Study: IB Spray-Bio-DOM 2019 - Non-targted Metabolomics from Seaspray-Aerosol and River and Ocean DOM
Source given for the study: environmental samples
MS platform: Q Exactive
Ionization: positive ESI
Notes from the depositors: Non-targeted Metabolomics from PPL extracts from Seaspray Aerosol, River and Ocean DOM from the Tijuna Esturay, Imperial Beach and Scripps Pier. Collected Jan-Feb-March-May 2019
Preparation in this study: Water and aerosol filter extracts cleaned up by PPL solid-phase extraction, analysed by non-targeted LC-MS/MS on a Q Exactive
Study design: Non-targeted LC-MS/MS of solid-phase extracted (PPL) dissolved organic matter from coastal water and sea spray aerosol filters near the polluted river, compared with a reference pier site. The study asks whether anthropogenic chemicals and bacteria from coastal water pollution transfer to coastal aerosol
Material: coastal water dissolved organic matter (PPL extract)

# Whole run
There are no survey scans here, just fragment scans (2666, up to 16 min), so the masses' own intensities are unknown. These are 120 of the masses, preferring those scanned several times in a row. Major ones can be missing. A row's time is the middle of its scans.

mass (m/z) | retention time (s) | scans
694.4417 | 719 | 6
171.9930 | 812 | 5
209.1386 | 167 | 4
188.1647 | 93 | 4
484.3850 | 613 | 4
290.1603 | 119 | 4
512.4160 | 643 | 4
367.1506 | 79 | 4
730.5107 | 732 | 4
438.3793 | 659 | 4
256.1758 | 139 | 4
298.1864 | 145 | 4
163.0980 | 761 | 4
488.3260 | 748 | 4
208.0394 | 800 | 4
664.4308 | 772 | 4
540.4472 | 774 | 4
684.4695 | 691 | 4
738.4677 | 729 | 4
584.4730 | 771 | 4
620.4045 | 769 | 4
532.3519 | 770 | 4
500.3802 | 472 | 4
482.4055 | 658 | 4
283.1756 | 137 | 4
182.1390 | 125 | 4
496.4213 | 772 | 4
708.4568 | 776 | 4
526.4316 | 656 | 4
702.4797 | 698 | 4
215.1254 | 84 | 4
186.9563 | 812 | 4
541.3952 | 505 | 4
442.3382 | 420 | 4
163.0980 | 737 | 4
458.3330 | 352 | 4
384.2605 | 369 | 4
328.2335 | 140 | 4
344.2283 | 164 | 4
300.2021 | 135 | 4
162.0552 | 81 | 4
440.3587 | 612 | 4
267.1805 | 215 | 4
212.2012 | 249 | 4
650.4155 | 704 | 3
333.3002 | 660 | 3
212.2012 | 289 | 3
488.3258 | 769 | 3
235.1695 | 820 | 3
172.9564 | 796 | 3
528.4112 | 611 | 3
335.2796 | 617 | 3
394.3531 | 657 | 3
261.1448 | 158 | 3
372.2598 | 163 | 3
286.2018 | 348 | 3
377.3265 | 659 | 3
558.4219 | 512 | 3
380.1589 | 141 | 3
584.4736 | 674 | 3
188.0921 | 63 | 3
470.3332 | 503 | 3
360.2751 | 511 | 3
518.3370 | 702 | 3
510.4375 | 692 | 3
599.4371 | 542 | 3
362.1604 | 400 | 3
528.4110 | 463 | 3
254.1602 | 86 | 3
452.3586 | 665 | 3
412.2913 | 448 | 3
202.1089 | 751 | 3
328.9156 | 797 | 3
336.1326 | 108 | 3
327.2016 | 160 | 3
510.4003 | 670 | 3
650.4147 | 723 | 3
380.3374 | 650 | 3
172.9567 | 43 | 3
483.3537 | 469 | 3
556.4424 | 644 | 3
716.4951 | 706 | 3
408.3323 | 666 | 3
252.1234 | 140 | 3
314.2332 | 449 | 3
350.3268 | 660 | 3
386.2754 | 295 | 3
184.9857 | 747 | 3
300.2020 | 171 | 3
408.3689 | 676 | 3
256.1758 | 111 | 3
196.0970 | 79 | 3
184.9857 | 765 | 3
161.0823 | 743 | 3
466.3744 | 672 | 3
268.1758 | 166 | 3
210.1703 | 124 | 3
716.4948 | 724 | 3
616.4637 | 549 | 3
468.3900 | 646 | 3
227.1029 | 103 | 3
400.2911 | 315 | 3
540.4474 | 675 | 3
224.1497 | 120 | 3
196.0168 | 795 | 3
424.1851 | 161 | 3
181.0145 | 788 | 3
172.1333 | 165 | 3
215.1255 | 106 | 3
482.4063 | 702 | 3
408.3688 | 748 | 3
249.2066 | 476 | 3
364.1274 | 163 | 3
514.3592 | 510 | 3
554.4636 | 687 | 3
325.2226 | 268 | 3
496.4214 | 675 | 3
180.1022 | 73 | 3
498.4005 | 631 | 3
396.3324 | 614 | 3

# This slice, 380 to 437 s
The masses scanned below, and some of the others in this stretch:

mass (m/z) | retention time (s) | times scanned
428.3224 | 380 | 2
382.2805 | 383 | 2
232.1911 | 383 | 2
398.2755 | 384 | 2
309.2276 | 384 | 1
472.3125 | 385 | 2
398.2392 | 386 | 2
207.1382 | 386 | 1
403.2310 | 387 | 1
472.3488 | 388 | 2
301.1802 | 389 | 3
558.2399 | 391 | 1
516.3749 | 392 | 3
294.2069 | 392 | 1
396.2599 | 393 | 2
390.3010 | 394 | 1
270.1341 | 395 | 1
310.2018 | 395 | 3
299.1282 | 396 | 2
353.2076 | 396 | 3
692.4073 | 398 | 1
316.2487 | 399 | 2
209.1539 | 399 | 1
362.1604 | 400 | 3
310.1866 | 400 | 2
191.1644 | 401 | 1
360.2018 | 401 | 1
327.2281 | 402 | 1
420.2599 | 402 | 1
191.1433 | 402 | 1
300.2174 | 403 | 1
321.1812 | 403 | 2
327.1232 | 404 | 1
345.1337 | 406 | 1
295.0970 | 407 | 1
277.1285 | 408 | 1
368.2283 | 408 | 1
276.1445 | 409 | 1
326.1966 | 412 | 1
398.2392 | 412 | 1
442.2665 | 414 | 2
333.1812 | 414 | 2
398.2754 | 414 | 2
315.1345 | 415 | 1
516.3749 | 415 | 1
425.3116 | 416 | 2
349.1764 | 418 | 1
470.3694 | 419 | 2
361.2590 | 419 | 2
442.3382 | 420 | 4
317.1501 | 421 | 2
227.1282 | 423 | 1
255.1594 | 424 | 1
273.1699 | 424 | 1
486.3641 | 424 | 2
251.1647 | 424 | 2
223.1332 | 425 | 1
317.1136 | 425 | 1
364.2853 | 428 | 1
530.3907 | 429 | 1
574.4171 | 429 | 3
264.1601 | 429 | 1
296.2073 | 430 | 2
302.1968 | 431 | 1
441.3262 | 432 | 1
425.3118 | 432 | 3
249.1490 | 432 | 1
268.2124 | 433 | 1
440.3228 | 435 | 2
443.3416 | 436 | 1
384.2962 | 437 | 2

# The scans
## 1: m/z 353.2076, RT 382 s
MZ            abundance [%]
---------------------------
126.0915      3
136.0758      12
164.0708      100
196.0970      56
Peaks explained: 196.0970 C10H14NO3+, 164.0708 C9H10NO2+, 136.0758 C8H10NO+. Ion formula probably C18H29N2O5+.

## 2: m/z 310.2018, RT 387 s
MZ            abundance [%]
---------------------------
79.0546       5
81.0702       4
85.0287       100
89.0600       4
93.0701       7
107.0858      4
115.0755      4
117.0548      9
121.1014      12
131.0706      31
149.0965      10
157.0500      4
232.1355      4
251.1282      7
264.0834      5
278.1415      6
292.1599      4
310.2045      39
Level 3: CAR 10:3 | C17H27NO4 | [M+H]+.

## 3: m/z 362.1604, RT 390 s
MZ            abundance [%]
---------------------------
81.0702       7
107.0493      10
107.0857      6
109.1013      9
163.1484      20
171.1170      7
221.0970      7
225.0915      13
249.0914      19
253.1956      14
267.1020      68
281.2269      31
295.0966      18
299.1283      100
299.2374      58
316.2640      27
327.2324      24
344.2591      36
Fragment formulas: 299.1283 C18H19O4+, 295.0966 C18H15O4+, 267.1020 C17H15O3+, 249.0914 C17H13O2+, 225.0915 C15H13O2+, 163.1484 C12H19+. Likely formula C19H20O6 ([M+NH4]+, ion C19H24NO6+).

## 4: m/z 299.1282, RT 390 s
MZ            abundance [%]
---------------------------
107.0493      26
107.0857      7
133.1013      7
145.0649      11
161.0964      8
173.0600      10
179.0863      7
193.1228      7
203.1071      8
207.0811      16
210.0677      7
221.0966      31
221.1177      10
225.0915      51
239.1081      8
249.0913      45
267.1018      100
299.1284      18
Fragment formulas: 267.1018 C17H15O3+, 249.0913 C17H13O2+, 225.0915 C15H13O2+, 221.0966 C16H13O+, 207.0811 C15H11O+, 107.0493 C7H7O+. Ion formula C18H19O4+; adduct and structure open.

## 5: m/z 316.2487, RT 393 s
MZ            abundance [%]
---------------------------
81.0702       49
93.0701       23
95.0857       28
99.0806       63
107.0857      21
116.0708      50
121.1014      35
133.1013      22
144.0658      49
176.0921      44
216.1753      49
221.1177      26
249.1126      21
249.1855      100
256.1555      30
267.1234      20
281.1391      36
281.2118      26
Mass differences fit H2O + NH3 to 281.2118. Fragments: 249.1855 C16H25O2+, 216.1753 C15H22N+, 99.0806 C6H11O+, 81.0702 C6H9+. Ion formula probably C17H34NO4+.

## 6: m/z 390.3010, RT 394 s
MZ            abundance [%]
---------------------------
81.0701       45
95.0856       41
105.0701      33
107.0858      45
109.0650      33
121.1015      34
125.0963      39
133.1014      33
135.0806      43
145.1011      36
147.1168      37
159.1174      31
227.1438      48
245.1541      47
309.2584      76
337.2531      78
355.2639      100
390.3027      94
Peaks explained: 355.2639 C24H35O2+, 337.2531 C24H33O+. Ion C24H40NO3+; neutral C24H39NO3, RDBE 6; structure open.

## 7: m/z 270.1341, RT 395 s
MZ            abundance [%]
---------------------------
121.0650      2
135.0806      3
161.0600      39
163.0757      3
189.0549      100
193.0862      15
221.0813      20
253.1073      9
Peaks explained: 221.0813 C12H13O4+, 189.0549 C11H9O3+, 161.0600 C10H9O2+. Ion formula C13H20NO5+; adduct and structure open.

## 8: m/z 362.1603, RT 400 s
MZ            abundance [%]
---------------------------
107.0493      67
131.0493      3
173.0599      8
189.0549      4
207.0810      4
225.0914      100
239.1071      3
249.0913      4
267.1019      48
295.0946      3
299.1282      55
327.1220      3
Fragments: 299.1282 C18H19O4+, 267.1019 C17H15O3+, 225.0914 C15H13O2+, 189.0549 C11H9O3+, 173.0599 C11H9O2+, 107.0493 C7H7O+. Ion formula C19H24NO6+; adduct and structure open.

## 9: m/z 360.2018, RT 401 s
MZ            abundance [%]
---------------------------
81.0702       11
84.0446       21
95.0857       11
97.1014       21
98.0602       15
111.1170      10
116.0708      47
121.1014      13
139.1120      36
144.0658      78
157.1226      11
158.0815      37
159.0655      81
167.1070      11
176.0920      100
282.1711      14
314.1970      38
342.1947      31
Likely formula C17H29NO7 ([M+H]+, ion C17H30NO7+).

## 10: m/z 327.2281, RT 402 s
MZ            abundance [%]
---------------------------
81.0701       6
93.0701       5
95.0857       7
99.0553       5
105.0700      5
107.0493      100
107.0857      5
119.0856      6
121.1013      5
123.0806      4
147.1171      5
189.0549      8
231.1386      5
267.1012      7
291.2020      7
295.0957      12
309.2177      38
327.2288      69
Fragments: 309.2177 C17H29N2O3+, 107.0493 C7H7O+, 95.0857 C7H11+, 81.0701 C6H9+. Ion formula probably C17H31N2O4+.

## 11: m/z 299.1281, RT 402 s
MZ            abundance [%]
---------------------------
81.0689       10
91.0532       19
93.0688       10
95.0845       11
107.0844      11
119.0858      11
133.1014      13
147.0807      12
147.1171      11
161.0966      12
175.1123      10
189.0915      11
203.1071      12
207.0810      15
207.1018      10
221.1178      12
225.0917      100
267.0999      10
Fragment formulas: 225.0917 C15H13O2+, 207.0810 C15H11O+, 203.1071 C13H15O2+, 161.0966 C11H13O+, 147.0807 C10H11O+, 133.1014 C10H13+. Likely formula C18H18O4 ([M+H]+, ion C18H19O4+).
Possible structures for C18H18O4 [M+H]+ (probability): Infectocaryone, COC(=O)CC1CC=CC(=O)C1=C(O)C=Cc1ccccc1 7%; COC(=O)CC1CC=CC2=C1C(=O)CC(c1ccccc1)O2 7%; something else 86%

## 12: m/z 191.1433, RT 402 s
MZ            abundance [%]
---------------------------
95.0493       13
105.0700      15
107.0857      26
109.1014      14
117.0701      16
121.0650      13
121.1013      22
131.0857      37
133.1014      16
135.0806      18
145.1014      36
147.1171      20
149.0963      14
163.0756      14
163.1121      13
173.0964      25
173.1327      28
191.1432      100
Fragments: 173.1327 C13H17+, 147.1171 C11H15+, 145.1014 C11H13+, 131.0857 C10H11+, 121.1013 C9H13+, 107.0857 C8H11+. Ion formula C13H19O+; adduct and structure open.

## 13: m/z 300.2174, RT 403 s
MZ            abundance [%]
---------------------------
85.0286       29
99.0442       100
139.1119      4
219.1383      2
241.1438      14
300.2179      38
Ion formula C16H30NO4+; adduct and structure open.
Possible structures for C16H30NO4 [M]+ (probability): [4-carboxy-3-[(E)-oct-2-enoyl]oxybutyl]-trimethylazanium, CCCCCC=CC(=O)OC(CC[N+](C)(C)C)CC(=O)O 24%; something else 76%

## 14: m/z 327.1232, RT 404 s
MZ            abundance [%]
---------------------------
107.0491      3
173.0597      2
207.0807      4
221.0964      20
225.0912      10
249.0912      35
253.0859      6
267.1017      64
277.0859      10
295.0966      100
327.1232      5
This mass peaks at the same time as that of scan 3, and the two masses fit one molecule, C19H20O6, as [M+NH4]+ there and [M+H-H2O]+ here. So this ion is probably C19H19O5+.

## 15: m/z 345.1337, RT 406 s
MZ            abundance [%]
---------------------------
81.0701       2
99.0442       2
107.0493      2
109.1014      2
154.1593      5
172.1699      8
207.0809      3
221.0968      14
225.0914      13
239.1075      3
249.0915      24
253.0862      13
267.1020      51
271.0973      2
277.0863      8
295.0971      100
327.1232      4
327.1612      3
Assigned ions: 295.0971 C18H15O4+, 267.1020 C17H15O3+, 249.0915 C17H13O2+, 221.0968 C16H13O+. Likely formula C19H20O6 ([M+H]+, ion C19H21O6+).

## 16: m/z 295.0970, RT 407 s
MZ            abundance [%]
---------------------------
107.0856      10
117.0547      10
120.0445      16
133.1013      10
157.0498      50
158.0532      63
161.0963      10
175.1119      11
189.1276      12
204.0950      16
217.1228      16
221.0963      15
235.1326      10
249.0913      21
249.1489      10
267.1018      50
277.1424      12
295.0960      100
Mass differences fit CO to 267.1018, CH2O2 to 249.0913, C2H2O3 to 221.0963. Assigned product ions: 267.1018 C17H15O3+, 249.0913 C17H13O2+, 221.0963 C16H13O+, 157.0498 C7H9O4+. Ion formula probably C18H15O4+.

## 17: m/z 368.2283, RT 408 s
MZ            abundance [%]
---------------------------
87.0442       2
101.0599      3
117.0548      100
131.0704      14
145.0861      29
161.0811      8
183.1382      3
Fragment formulas: 145.0861 C7H13O3+, 117.0548 C5H9O3+. Likely formula C16H30O8 ([M+NH4]+, ion C16H34NO8+).
Possible structures for C16H30O8 [M+NH4]+ (probability): CCOC(=O)CCOCCOCCOCCOCCC(=O)OCC 16%; C=CCOCCOCCOCCOCCOCCOCC(=O)OC 10%; C=CCOCCOCCOCCOCCOCCOCCC(=O)O 6%; C=COCCOCCOCCOCCOCCOCCC(=O)OC 4%; something else 64%

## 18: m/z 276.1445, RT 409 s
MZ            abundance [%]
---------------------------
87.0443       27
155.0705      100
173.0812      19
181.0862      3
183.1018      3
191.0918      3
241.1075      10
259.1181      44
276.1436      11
Fragment formulas: 259.1181 C12H19O6+, 155.0705 C8H11O3+. Ion formula C12H22NO6+; adduct and structure open.

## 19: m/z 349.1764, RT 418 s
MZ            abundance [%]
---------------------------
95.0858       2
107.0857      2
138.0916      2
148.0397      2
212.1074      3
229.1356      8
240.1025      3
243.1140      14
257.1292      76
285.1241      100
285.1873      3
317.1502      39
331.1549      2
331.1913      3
Assigned product ions: 317.1502 C17H21N2O4+, 285.1241 C16H17N2O3+, 257.1292 C15H17N2O2+, 243.1140 C14H15N2O2+. Likely formula C18H24N2O5 ([M+H]+, ion C18H25N2O5+).

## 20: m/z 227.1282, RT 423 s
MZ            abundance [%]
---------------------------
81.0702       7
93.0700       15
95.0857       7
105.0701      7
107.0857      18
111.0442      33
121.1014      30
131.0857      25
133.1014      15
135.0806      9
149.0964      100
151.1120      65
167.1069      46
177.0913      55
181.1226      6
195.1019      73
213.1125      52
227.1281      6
Fragments: 195.1019 C11H15O3+, 151.1120 C10H15O+, 149.0964 C10H13O+. Level 3: related to the [M+H]+ ion of Methyl jasmonate, CCC=CCC1C(=O)CCC1CC(=O)OC, with +O -CH2 (+1.9793 Da). That gives C12H18O4 ([M+H]+). The scaffold is a hypothesis.

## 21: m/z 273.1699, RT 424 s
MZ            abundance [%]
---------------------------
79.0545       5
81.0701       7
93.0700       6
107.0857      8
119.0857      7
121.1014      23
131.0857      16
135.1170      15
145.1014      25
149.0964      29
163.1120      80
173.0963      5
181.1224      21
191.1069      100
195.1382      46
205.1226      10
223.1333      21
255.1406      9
Assigned ions: 195.1382 C12H19O2+, 191.1069 C12H15O2+, 163.1120 C11H15O+, 149.0964 C10H13O+. Likely formula C14H24O5 ([M+H]+, ion C14H25O5+).

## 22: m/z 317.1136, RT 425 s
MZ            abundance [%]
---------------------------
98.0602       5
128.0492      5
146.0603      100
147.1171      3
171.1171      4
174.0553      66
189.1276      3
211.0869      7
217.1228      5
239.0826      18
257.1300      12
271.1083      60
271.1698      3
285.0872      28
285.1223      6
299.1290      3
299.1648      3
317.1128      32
Mass differences fit CH4O to 285.0872, CH2O2 to 271.1083. Fragments: 285.0872 C15H13N2O4+, 271.1083 C15H15N2O3+, 174.0553 C10H8NO2+, 146.0603 C9H8NO+. [M+H]+ of C16H16N2O5; a weak lead is 5-methoxy-5-oxo-2-(quinoline-2-carbonylamino)pentanoic acid, COC(=O)CCC(NC(=O)c1ccc2ccccc2n1)C(=O)O or something close to it.
Possible structures for C16H16N2O5 [M+H]+ (probability): 5-methoxy-5-oxo-2-(quinoline-2-carbonylamino)pentanoic acid, COC(=O)CCC(NC(=O)c1ccc2ccccc2n1)C(=O)O 35%; something else 65%

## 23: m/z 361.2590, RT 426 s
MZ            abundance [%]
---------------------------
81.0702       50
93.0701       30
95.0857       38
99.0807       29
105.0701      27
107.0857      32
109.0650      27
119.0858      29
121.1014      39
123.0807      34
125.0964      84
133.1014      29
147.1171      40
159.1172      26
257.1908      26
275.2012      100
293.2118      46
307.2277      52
Fragments: 307.2277 C19H31O3+, 275.2012 C18H27O2+, 125.0964 C8H13O+, 81.0702 C6H9+. Likely formula C19H36O6 ([M+H]+, ion C19H37O6+). Likely class: Fatty Acyls.

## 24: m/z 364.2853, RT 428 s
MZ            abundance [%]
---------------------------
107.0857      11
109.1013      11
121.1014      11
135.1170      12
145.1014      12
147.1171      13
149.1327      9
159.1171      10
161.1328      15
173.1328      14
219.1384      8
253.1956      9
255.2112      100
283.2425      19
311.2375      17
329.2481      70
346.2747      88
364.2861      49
Peaks explained: 346.2747 C22H36NO2+, 255.2112 C19H27+. Ion formula C22H38NO3+; adduct and structure open.

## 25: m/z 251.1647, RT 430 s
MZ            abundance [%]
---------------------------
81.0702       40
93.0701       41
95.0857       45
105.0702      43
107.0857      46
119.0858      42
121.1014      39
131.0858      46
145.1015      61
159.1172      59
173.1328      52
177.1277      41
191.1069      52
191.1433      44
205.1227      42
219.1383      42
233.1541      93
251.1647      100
Ion formula C15H23O3+; adduct and structure open.

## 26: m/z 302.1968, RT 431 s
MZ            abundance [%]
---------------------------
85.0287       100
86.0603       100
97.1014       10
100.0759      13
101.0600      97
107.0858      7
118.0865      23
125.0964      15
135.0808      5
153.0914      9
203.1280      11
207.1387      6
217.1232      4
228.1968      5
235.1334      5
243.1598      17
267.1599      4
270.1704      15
Peaks explained: 86.0603 C4H8NO+, 85.0287 C4H5O2+. Lipid: CAR 8:1;O (C15H27NO5, [M+H]+).

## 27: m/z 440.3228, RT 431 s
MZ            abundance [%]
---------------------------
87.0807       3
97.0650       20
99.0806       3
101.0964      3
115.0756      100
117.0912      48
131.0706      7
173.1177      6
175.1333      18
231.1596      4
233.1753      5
Fragments: 175.1333 C9H19O3+, 173.1177 C9H17O3+, 131.0706 C6H11O3+, 117.0912 C6H13O2+, 115.0756 C6H11O2+, 97.0650 C6H9O+. Likely formula C21H42O8 ([M+NH4]+, ion C21H46NO8+).
Possible structures for C21H42O8 [M+NH4]+ (probability): CC(O)COC(C)COC(C)COC(C)COC(C)COC(C)COCC1CO1 (in silico) 13%; something else 87%

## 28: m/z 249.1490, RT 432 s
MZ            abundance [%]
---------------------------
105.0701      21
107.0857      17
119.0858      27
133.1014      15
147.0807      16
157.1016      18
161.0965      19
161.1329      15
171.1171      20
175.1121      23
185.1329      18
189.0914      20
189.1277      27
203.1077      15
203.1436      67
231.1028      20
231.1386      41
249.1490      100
Fragment formulas: 231.1386 C15H19O2+, 203.1436 C14H19O+, 189.1277 C13H17O+, 119.0858 C9H11+. Ion formula C15H21O3+; adduct and structure open.

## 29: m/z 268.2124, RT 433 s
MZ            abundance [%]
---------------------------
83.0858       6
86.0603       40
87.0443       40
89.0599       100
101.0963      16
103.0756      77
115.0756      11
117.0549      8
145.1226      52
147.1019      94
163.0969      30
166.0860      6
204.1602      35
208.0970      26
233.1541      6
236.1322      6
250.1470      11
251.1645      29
Assigned product ions: 147.1019 C7H15O3+, 89.0599 C4H9O2+. Ion formula C12H30NO5+; adduct and structure open.

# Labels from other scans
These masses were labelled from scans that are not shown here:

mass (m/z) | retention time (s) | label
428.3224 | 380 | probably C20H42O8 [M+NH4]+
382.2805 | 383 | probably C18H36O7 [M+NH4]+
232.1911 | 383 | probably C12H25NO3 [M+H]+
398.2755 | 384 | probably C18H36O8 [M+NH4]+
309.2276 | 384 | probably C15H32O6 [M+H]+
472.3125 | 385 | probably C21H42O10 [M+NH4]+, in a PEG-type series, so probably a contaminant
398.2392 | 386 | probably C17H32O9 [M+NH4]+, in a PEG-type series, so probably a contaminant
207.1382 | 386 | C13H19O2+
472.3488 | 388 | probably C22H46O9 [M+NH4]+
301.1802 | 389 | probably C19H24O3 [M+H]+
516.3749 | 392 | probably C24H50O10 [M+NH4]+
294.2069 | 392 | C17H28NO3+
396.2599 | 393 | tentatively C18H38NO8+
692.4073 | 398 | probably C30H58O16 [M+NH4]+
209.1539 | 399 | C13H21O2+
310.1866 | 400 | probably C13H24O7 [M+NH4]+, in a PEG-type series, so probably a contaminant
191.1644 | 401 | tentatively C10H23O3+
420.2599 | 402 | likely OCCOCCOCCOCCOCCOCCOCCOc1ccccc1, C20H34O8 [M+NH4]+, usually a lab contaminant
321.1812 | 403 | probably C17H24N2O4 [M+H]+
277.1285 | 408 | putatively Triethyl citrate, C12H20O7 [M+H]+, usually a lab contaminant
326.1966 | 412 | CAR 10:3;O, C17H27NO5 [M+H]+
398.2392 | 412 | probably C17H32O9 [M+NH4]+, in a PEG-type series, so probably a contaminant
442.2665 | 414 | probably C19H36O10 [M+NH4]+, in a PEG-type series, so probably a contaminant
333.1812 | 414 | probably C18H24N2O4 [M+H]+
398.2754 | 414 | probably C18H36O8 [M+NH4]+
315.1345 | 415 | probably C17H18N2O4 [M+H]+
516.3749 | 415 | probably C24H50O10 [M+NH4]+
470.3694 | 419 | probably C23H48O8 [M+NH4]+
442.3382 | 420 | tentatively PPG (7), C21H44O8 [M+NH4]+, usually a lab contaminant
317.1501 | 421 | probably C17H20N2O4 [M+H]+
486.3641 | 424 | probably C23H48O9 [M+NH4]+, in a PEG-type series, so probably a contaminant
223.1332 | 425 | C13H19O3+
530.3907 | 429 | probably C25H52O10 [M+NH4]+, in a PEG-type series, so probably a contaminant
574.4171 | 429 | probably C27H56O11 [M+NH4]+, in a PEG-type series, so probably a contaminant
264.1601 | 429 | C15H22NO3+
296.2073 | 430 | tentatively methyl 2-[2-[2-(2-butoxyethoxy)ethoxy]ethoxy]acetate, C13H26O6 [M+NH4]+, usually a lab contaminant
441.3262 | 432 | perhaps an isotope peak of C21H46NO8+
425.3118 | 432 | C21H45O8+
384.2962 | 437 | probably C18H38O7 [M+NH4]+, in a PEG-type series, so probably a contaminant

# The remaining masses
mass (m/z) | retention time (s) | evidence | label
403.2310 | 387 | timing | probably [M+Na]+ of the molecule that gives 398.2755 (C18H36O8)
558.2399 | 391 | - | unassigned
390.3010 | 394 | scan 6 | C24H40NO3+
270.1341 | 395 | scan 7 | C13H20NO5+
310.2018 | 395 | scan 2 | CAR 10:3, C17H27NO4 [M+H]+
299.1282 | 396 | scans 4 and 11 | probably C18H18O4 [M+H]+
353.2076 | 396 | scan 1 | tentatively C18H29N2O5+
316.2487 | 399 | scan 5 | tentatively C17H34NO4+
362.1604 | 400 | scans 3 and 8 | probably C19H20O6 [M+NH4]+
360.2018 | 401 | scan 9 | probably C17H29NO7 [M+H]+
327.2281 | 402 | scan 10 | tentatively C17H31N2O4+
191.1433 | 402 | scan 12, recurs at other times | C13H19O+ (perhaps background, or a peak's tail)
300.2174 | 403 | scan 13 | C16H30NO4+
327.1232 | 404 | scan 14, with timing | probably [M+H-H2O]+ of the molecule that gives 345.1337 (C19H20O6)
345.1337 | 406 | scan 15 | probably C19H20O6 [M+H]+
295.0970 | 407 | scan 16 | tentatively C18H15O4+
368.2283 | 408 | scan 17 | probably C16H30O8 [M+NH4]+
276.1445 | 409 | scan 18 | C12H22NO6+
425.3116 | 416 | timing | probably [M+H]+ of the molecule that gives 442.3382 (tentatively PPG (7)), usually a lab contaminant
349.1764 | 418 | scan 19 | probably C18H24N2O5 [M+H]+
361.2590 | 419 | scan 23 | probably C19H36O6 [M+H]+
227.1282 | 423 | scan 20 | probably C12H18O4 [M+H]+
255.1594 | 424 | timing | probably [M+H-H2O]+ of the molecule that gives 273.1699 (C14H24O5)
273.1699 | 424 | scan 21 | probably C14H24O5 [M+H]+
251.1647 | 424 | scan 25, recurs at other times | C15H23O3+ (perhaps background, or a peak's tail)
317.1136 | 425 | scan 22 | tentatively 5-methoxy-5-oxo-2-(quinoline-2-carbonylamino)pentanoic acid or an isomer, C16H16N2O5 [M+H]+
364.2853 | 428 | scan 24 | C22H38NO3+
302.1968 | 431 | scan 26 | CAR 8:1;O, C15H27NO5 [M+H]+
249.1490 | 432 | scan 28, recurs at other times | C15H21O3+ (perhaps background, or a peak's tail)
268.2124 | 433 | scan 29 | C12H30NO5+
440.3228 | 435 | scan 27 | probably C21H42O8 [M+NH4]+
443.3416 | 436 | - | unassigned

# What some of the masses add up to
- At 384 s, 2 masses probably come from one molecule, C18H36O8: 398.2755 [M+NH4]+ and 403.2310 [M+Na]+.
- At 406 s, 2 masses probably come from one molecule, C19H20O6: 345.1337 [M+H]+ and 327.1232 [M+H-H2O]+.
- At 420 s, 2 masses probably come from one molecule, tentatively PPG (7) (C21H44O8), usually a lab contaminant: 442.3382 [M+NH4]+ and 425.3116 [M+H]+.
- At 424 s, 2 masses probably come from one molecule, C14H24O5: 273.1699 [M+H]+ and 255.1594 [M+H-H2O]+.